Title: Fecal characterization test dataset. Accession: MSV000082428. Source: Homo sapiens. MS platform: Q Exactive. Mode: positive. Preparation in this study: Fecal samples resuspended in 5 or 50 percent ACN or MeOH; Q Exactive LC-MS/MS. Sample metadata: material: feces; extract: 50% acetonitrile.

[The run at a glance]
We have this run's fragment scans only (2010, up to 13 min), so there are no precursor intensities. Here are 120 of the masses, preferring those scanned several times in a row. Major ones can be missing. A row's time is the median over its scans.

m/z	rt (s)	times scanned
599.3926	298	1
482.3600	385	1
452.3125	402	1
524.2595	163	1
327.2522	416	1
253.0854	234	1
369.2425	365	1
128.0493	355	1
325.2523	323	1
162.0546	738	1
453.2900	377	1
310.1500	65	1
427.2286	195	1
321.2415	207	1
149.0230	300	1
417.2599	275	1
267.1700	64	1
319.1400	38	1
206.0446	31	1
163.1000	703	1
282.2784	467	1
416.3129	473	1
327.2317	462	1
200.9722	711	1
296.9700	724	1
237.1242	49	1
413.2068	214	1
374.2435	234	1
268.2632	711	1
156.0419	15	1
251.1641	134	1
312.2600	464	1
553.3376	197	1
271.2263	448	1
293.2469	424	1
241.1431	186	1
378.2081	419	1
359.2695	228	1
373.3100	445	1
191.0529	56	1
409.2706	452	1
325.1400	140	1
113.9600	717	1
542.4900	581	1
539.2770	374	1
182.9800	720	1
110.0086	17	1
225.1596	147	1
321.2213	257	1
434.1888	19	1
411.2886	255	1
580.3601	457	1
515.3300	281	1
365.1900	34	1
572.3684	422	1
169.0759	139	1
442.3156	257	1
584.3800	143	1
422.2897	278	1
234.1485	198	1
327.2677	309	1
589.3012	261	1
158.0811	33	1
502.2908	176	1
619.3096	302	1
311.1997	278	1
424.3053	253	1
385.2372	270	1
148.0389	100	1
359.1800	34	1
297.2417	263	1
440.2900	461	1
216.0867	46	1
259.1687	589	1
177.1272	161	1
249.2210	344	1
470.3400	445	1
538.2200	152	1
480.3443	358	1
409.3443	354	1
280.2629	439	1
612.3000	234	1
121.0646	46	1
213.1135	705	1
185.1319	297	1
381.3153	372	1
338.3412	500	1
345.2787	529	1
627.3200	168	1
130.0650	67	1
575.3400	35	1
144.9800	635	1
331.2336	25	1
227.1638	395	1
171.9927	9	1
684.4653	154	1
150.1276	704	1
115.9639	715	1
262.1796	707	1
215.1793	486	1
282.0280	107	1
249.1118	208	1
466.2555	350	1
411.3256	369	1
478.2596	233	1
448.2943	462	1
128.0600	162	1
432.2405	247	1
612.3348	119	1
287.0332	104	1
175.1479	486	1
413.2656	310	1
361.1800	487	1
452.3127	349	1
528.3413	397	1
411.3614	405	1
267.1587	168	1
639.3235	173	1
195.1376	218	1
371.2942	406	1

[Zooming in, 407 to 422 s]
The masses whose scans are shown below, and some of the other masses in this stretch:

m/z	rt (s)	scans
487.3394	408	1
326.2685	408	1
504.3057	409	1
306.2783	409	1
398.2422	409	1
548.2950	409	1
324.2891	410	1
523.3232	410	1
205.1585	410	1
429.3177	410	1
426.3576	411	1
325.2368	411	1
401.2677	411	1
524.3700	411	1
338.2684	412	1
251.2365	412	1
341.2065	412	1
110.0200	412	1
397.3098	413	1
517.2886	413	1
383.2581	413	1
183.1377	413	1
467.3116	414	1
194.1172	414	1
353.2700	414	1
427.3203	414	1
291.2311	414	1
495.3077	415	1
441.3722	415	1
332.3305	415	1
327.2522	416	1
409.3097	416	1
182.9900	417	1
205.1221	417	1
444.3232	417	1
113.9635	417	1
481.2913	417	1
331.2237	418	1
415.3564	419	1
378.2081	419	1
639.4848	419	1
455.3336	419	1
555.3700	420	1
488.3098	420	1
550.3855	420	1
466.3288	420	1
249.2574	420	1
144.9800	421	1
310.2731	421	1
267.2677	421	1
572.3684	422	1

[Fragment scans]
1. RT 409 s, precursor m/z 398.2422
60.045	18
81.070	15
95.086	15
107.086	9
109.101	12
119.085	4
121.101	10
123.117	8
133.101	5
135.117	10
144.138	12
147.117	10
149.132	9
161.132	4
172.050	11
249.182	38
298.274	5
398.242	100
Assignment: Small ions: 161.132 C12H17+, 149.132 C11H17+, 147.117 C11H15+, 144.138 C8H18NO+, 135.117 C10H15+, 133.101 C10H13+, 123.117 C9H15+, 121.101 C9H13+, 119.085 C9H11+, 109.101 C8H13+, 107.086 C8H11+, 95.086 C7H11+, 81.070 C6H9+, 60.045 C2H6NO+. Formula: undetermined. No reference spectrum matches.

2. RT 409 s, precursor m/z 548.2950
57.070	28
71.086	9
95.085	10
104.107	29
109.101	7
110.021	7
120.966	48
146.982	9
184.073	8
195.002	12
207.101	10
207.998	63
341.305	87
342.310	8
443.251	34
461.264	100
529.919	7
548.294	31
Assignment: Tentatively the lipid LPS 18:0 (C24H48NO9P, [M+Na]+). (p = 0.66).
Annotated peaks: 57.070 C4H9+; 71.086 C5H11+; 95.085 C7H11+; 104.107 C5H14NO+; 109.101 C8H13+; 110.021 C3H5NNaO2+; 146.982 C2H5NaO4P+; 195.002 C3H9NaO6P+; 207.101 C12H15O3+; 207.998 C3H8NNaO6P+; 341.305 C21H41O3+; 461.264 C21H43NaO7P+ (loss of C3H5NO2); 548.294 C24H48NNaO9P+ precursor

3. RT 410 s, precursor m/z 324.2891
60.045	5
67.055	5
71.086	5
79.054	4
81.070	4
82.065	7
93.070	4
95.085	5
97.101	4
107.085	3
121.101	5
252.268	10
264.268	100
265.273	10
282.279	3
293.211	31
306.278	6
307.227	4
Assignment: Tentatively the lipid Cer 20:1;O2 (C20H39NO3, [M+H-H2O]+). (p = 0.65).
Annotated peaks: 60.045 C2H6NO+; 67.055 C5H7+; 71.086 C5H11+; 81.070 C6H9+; 82.065 C5H8N+; 95.085 C7H11+; 97.101 C7H13+; 121.101 C9H13+; 252.268 C17H34N+ (loss of C3H4O2); 264.268 C18H34N+ (loss of C2H4O2); 306.278 C20H36NO+ (loss of H2O)

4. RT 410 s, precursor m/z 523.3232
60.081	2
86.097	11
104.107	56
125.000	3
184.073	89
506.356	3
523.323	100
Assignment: Small ions: 104.107 C5H14NO+, 86.097 C5H12N+. Often a marker: 104.107 (choline); isomers are possible. Formula: undetermined. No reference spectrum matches.

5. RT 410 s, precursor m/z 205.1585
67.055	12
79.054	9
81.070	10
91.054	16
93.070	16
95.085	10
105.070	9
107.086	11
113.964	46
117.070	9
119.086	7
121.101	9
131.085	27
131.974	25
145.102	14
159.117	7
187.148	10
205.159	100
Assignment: Ion formula C14H21O+; adduct and structure open. (p = 1.00).
Annotated peaks: 67.055 C5H7+; 79.054 C6H7+; 81.070 C6H9+; 91.054 C7H7+; 93.070 C7H9+; 95.085 C7H11+; 105.070 C8H9+; 107.086 C8H11+ (loss of C6H10O); 117.070 C9H9+ (loss of C5H12O); 119.086 C9H11+ (loss of C5H10O); 121.101 C9H13+ (loss of C5H8O); 131.085 C10H11+ (loss of C4H10O); 145.102 C11H13+ (loss of C3H8O); 159.117 C12H15+ (loss of C2H6O); 187.148 C14H19+ (loss of H2O); 205.159 C14H21O+ precursor

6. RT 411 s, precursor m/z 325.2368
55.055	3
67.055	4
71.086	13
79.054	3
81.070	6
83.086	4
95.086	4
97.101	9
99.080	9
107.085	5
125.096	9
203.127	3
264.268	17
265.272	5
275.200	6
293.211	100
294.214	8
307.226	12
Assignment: Tentatively the lipid FA 18:3;O2 methyl ester (C19H32O4, [M+H]+). (p = 0.66).
Annotated peaks: 67.055 C5H7+; 71.086 C5H11+; 81.070 C6H9+; 95.086 C7H11+; 97.101 C7H13+; 99.080 C6H11O+; 107.085 C8H11+; 125.096 C8H13O+; 275.200 C18H27O2+; 293.211 C18H29O3+ (loss of CH4O); 307.226 C19H31O3+ (loss of H2O)

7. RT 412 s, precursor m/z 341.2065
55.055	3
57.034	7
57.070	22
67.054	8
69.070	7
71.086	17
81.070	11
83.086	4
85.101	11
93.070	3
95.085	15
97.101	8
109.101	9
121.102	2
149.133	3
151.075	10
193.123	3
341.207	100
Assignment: Small ions: 149.133 C11H17+, 121.102 C9H13+, 109.101 C8H13+, 97.101 C7H13+, 95.085 C7H11+, 93.070 C7H9+, 85.101 C6H13+, 83.086 C6H11+, 81.070 C6H9+, 71.086 C5H11+, 69.070 C5H9+, 67.054 C5H7+, 57.070 C4H9+, 57.034 C3H5O+, 55.055 C4H7+. Formula: undetermined. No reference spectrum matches.

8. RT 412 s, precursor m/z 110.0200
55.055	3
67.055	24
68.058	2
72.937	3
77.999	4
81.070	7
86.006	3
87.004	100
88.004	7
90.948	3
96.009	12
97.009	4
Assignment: Formula: undetermined. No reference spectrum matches.

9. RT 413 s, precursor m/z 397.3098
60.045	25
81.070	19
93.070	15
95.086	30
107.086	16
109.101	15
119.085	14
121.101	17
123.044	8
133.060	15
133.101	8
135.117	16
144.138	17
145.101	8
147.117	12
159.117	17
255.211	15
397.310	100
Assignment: [M+H-H2O]+ of C27H42O3; best candidate, uncertain: delta7-Dafachronic acid, CC(CCCC(C)C1CCC2C3=CCC4CC(=O)CCC4(C)C3CCC21C)C(=O)O. (p = 0.56).
Annotated peaks: 81.070 C6H9+; 93.070 C7H9+; 95.086 C7H11+; 107.086 C8H11+; 109.101 C8H13+; 119.085 C9H11+; 121.101 C9H13+; 123.044 C7H7O2+; 133.101 C10H13+; 135.117 C10H15+; 145.101 C11H13+; 147.117 C11H15+; 159.117 C12H15+; 255.211 C19H27+; 397.310 C27H41O2+ precursor
Chance of each structure for C27H42O3 [M+H-H2O]+: 56% delta7-Dafachronic acid, CC(CCCC(C)C1CCC2C3=CCC4CC(=O)CCC4(C)C3CCC21C)C(=O)O; 44% none of these

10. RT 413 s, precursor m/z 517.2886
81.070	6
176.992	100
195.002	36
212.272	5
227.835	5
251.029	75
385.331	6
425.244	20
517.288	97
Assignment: Tentatively the lipid LPG O-18:2 (C24H47O8P, [M+Na]+). (p = 0.66).
Annotated peaks: 81.070 C6H9+; 176.992 C3H7NaO5P+; 195.002 C3H9NaO6P+; 251.029 C6H13NaO7P+; 385.331 C23H45O4+; 517.288 C24H47NaO8P+ precursor

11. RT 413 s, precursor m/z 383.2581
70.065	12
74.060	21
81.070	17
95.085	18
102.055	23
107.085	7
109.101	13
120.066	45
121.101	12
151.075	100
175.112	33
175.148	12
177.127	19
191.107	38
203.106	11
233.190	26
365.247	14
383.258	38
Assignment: Mass differences fit H2O to 365.247. Small ions: 121.101 C9H13+, 120.066 C4H10NO3+, 109.101 C8H13+, 107.085 C8H11+, 102.055 C4H8NO2+, 95.085 C7H11+, 81.070 C6H9+, 74.060 C3H8NO+, 70.065 C4H8N+. Formula: undetermined. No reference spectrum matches.

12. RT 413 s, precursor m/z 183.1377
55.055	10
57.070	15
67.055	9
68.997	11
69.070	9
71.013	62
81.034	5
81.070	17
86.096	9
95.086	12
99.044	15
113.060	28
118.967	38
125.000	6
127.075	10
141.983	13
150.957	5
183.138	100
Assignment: Mass differences fit C4H8 to 127.075. Small ions: 127.075 C7H11O2+, 113.060 C6H9O2+, 99.044 C5H7O2+, 95.086 C7H11+, 81.070 C6H9+, 81.034 C5H5O+, 71.013 C3H3O2+, 69.070 C5H9+, 67.055 C5H7+, 57.070 C4H9+, 55.055 C4H7+. Formula: undetermined. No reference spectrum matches.

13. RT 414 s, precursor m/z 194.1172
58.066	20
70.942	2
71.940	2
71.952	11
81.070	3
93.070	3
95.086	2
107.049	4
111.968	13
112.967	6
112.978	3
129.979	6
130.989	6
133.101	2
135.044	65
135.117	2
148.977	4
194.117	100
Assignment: Likely formula C11H16NO2 ([M]+, ion C11H16NO2+). (p = 0.73).
Annotated peaks: 58.066 C3H8N+; 81.070 C6H9+; 93.070 C7H9+; 107.049 C7H7O+ (loss of C4H9NO); 135.044 C8H7O2+ (loss of C3H9N); 194.117 C11H16NO2+ precursor
Chance of each structure for C11H16NO2 [M]+: 46% (4-carboxyphenyl)methyl-trimethylazanium, C[N+](C)(C)Cc1ccc(C(=O)O)cc1; 54% none of these

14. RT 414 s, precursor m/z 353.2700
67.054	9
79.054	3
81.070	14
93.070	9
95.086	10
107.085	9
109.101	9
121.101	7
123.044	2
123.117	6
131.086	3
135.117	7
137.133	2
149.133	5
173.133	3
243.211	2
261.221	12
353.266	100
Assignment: Small ions: 149.133 C11H17+, 137.133 C10H17+, 135.117 C10H15+, 131.086 C10H11+, 123.117 C9H15+, 121.101 C9H13+, 109.101 C8H13+, 107.085 C8H11+, 95.086 C7H11+, 93.070 C7H9+, 81.070 C6H9+, 79.054 C6H7+, 67.054 C5H7+. Formula candidates: C22H33N4+, score 0.25. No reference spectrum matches.

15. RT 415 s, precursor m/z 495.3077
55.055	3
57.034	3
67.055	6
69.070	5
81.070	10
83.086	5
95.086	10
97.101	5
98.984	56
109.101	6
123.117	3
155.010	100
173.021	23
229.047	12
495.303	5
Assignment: Comes out with scan 10, and together they fit one molecule, C24H47O8P, as [M+Na]+ there and [M+H]+ here. So this ion is probably C24H48O8P+.
Annotated peaks: 67.055 C5H7+; 69.070 C5H9+; 81.070 C6H9+; 83.086 C6H11+; 95.086 C7H11+; 97.101 C7H13+; 98.984 H4O4P+; 109.101 C8H13+; 155.010 C3H8O5P+; 173.021 C3H10O6P+; 229.047 C6H14O7P+; 495.303 C24H48O8P+ precursor

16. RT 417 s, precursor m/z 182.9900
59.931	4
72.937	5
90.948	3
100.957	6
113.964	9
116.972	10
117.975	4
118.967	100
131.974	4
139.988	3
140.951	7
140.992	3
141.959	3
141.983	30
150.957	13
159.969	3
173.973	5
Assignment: Reads as inorganic or metal-containing ion. (p = 0.80)

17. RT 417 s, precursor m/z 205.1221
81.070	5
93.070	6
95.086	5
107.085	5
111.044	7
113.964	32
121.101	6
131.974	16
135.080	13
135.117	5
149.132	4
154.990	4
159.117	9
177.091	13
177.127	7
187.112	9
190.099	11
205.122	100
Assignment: Ion formula C13H17O2+; adduct and structure open. (p = 0.94).
Annotated peaks: 81.070 C6H9+; 93.070 C7H9+; 95.086 C7H11+; 107.085 C8H11+ (loss of C5H6O2); 111.044 C6H7O2+ (loss of C7H10); 121.101 C9H13+ (loss of C4H4O2); 135.080 C9H11O+ (loss of C4H6O); 135.117 C10H15+ (loss of C3H2O2); 149.132 C11H17+ (loss of C2O2); 159.117 C12H15+ (loss of CH2O2); 177.091 C11H13O2+ (loss of C2H4); 177.127 C12H17O+ (loss of CO); 187.112 C13H15O+ (loss of H2O); 190.099 C12H14O2+•; 205.122 C13H17O2+ precursor
Chance of each structure for C13H16O2 [M+H]+: 30% 2,5,7,8-tetramethyl-2H-chromen-6-ol, Cc1c(C)c2c(c(C)c1O)C=CC(C)O2; 6% 2,2,5,8-tetramethylchromen-6-ol, Cc1cc(O)c(C)c2c1OC(C)(C)C=C2; 64% none of these

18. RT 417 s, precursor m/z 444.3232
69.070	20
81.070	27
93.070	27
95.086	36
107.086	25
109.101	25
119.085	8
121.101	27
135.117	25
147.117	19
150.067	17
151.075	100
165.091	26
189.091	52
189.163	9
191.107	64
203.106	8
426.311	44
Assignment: Formula candidates: C24H47NO4P+, score 0.62; C26H42N3O3+, score 0.17. If right, neutral C24H46NO4P, [M+H]+. Assuming C24H47NO4P+: peaks explained: 189.163 C14H21+, 147.117 C11H15+, 135.117 C10H15+, 121.101 C9H13+, 119.085 C9H11+, 109.101 C8H13+, 107.086 C8H11+, 95.086 C7H11+, 93.070 C7H9+, 81.070 C6H9+, 69.070 C5H9+. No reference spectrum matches.

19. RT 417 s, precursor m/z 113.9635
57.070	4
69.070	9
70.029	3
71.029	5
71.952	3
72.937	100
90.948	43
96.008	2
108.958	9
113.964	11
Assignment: Probably not a sample metabolite as such: iron adduct ion, FeC2H4NO+. (p = 0.97)

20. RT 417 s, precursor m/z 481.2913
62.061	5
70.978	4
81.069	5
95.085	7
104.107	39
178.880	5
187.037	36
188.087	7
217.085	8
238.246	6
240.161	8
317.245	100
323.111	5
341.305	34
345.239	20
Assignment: Small ions: 104.107 C5H14NO+, 95.085 C7H11+, 81.069 C6H9+. Often a marker: 104.107 (choline); isomers are possible. Formula: undetermined. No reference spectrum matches.

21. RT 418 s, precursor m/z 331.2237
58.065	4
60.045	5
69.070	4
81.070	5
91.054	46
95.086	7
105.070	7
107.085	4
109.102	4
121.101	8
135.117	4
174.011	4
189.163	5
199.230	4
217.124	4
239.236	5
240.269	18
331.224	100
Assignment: Tentatively the lipid FA 18:3;O methyl ester (C19H32O3, [M+Na]+). This ion alone may not settle the call. (p = 0.58).
Annotated peaks: 69.070 C5H9+; 81.070 C6H9+; 91.054 C7H7+; 95.086 C7H11+; 105.070 C8H9+; 107.085 C8H11+; 109.102 C8H13+; 121.101 C9H13+; 135.117 C10H15+; 189.163 C14H21+; 239.236 C16H31O+ (loss of C3HNaO2); 331.224 C19H32NaO3+ precursor

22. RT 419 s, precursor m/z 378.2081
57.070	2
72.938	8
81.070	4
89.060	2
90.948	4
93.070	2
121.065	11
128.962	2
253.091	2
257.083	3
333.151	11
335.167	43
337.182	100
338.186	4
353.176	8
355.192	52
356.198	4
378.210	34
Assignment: Mass differences fit C2H7N to 333.151. Small ions: 121.065 C8H9O+. Formula: undetermined. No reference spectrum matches.

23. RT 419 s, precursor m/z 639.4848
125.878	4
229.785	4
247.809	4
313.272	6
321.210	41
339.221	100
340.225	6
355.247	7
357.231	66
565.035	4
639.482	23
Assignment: Formula candidates: C36H68N2O5P+, score 0.12. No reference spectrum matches.

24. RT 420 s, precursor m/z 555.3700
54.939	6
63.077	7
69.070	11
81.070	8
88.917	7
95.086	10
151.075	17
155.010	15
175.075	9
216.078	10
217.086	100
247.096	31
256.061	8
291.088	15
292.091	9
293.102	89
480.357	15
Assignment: Small ions: 95.086 C7H11+, 81.070 C6H9+, 69.070 C5H9+. Formula: undetermined. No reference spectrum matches.

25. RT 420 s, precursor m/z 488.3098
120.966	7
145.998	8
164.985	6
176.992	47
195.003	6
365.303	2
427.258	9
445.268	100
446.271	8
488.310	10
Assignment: Likely the lipid LPE O-18:1 (C23H48NO6P, [M+Na]+). (p = 0.72).
Annotated peaks: 145.998 C2H6NNaO3P+; 176.992 C3H7NaO5P+; 195.003 C3H9NaO6P+; 427.258 C21H41NaO5P+ (loss of C2H7NO); 445.268 C21H43NaO6P+ (loss of C2H5N); 488.310 C23H48NNaO6P+ precursor

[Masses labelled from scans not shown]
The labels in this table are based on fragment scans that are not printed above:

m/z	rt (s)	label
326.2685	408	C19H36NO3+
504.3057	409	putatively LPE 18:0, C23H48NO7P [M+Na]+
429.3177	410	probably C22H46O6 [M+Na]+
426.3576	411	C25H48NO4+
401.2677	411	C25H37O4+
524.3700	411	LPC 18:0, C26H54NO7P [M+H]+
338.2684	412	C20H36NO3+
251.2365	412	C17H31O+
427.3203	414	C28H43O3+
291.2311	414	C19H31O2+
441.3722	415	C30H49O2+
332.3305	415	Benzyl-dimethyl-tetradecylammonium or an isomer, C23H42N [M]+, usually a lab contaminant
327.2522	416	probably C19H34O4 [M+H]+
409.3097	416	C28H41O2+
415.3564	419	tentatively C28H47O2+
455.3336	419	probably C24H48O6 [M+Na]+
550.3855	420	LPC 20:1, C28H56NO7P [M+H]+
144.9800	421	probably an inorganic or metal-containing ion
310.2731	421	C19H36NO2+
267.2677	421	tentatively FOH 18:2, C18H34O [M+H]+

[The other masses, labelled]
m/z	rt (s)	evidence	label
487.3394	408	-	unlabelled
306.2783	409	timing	probably [M+H-2H2O]+ of the molecule that gives 324.2891 (tentatively Cer 20:1;O2)
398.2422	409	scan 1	unlabelled
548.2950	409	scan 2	tentatively LPS 18:0, C24H48NO9P [M+Na]+
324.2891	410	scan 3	tentatively Cer 20:1;O2, C20H39NO3 [M+H-H2O]+
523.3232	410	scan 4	unlabelled
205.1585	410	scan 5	C14H21O+
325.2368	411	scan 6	tentatively FA 18:3;O2 methyl ester, C19H32O4 [M+H]+
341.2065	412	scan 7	unlabelled
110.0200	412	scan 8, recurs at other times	unlabelled (perhaps background, or a peak's tail)
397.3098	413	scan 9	tentatively delta7-Dafachronic acid, C27H42O3 [M+H-H2O]+
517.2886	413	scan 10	tentatively LPG O-18:2, C24H47O8P [M+Na]+
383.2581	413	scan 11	unlabelled
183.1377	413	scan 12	unlabelled
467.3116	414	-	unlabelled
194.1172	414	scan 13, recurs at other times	probably C11H16NO2 [M]+ (perhaps background, or a peak's tail)
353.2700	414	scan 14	unlabelled
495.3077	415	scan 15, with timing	probably [M+H]+ of the molecule that gives 517.2886 (tentatively LPG O-18:2)
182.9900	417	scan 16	probably an inorganic or metal-containing ion
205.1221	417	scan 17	C13H17O2+
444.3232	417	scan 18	unlabelled
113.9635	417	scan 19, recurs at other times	probably an iron adduct ion (perhaps background, or a peak's tail)
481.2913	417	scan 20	unlabelled
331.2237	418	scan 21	tentatively FA 18:3;O methyl ester, C19H32O3 [M+Na]+
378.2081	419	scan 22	unlabelled
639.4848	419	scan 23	unlabelled
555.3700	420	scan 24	unlabelled
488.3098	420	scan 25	likely LPE O-18:1, C23H48NO6P [M+Na]+
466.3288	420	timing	probably [M+H]+ of the molecule that gives 488.3098 (likely LPE O-18:1)
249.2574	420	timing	probably [M+H-H2O]+ of the molecule that gives 267.2677 (tentatively FOH 18:2)
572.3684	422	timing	probably [M+Na]+ of the molecule that gives 550.3855 (LPC 20:1)

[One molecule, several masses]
- At 410 s, 2 masses probably come from one molecule, tentatively Cer 20:1;O2 (C20H39NO3): 324.2891 [M+H-H2O]+ and 306.2783 [M+H-2H2O]+.
- At 413 s, 2 masses probably come from one molecule, tentatively LPG O-18:2 (C24H47O8P): 517.2886 [M+Na]+ and 495.3077 [M+H]+.
- At 420 s, 2 masses probably come from one molecule, likely LPE O-18:1 (C23H48NO6P): 488.3098 [M+Na]+ and 466.3288 [M+H]+.
- At 420 s, 2 masses probably come from one molecule, LPC 20:1 (C28H56NO7P): 550.3855 [M+H]+ and 572.3684 [M+Na]+.
- At 421 s, 2 masses probably come from one molecule, tentatively FOH 18:2 (C18H34O): 267.2677 [M+H]+ and 249.2574 [M+H-H2O]+.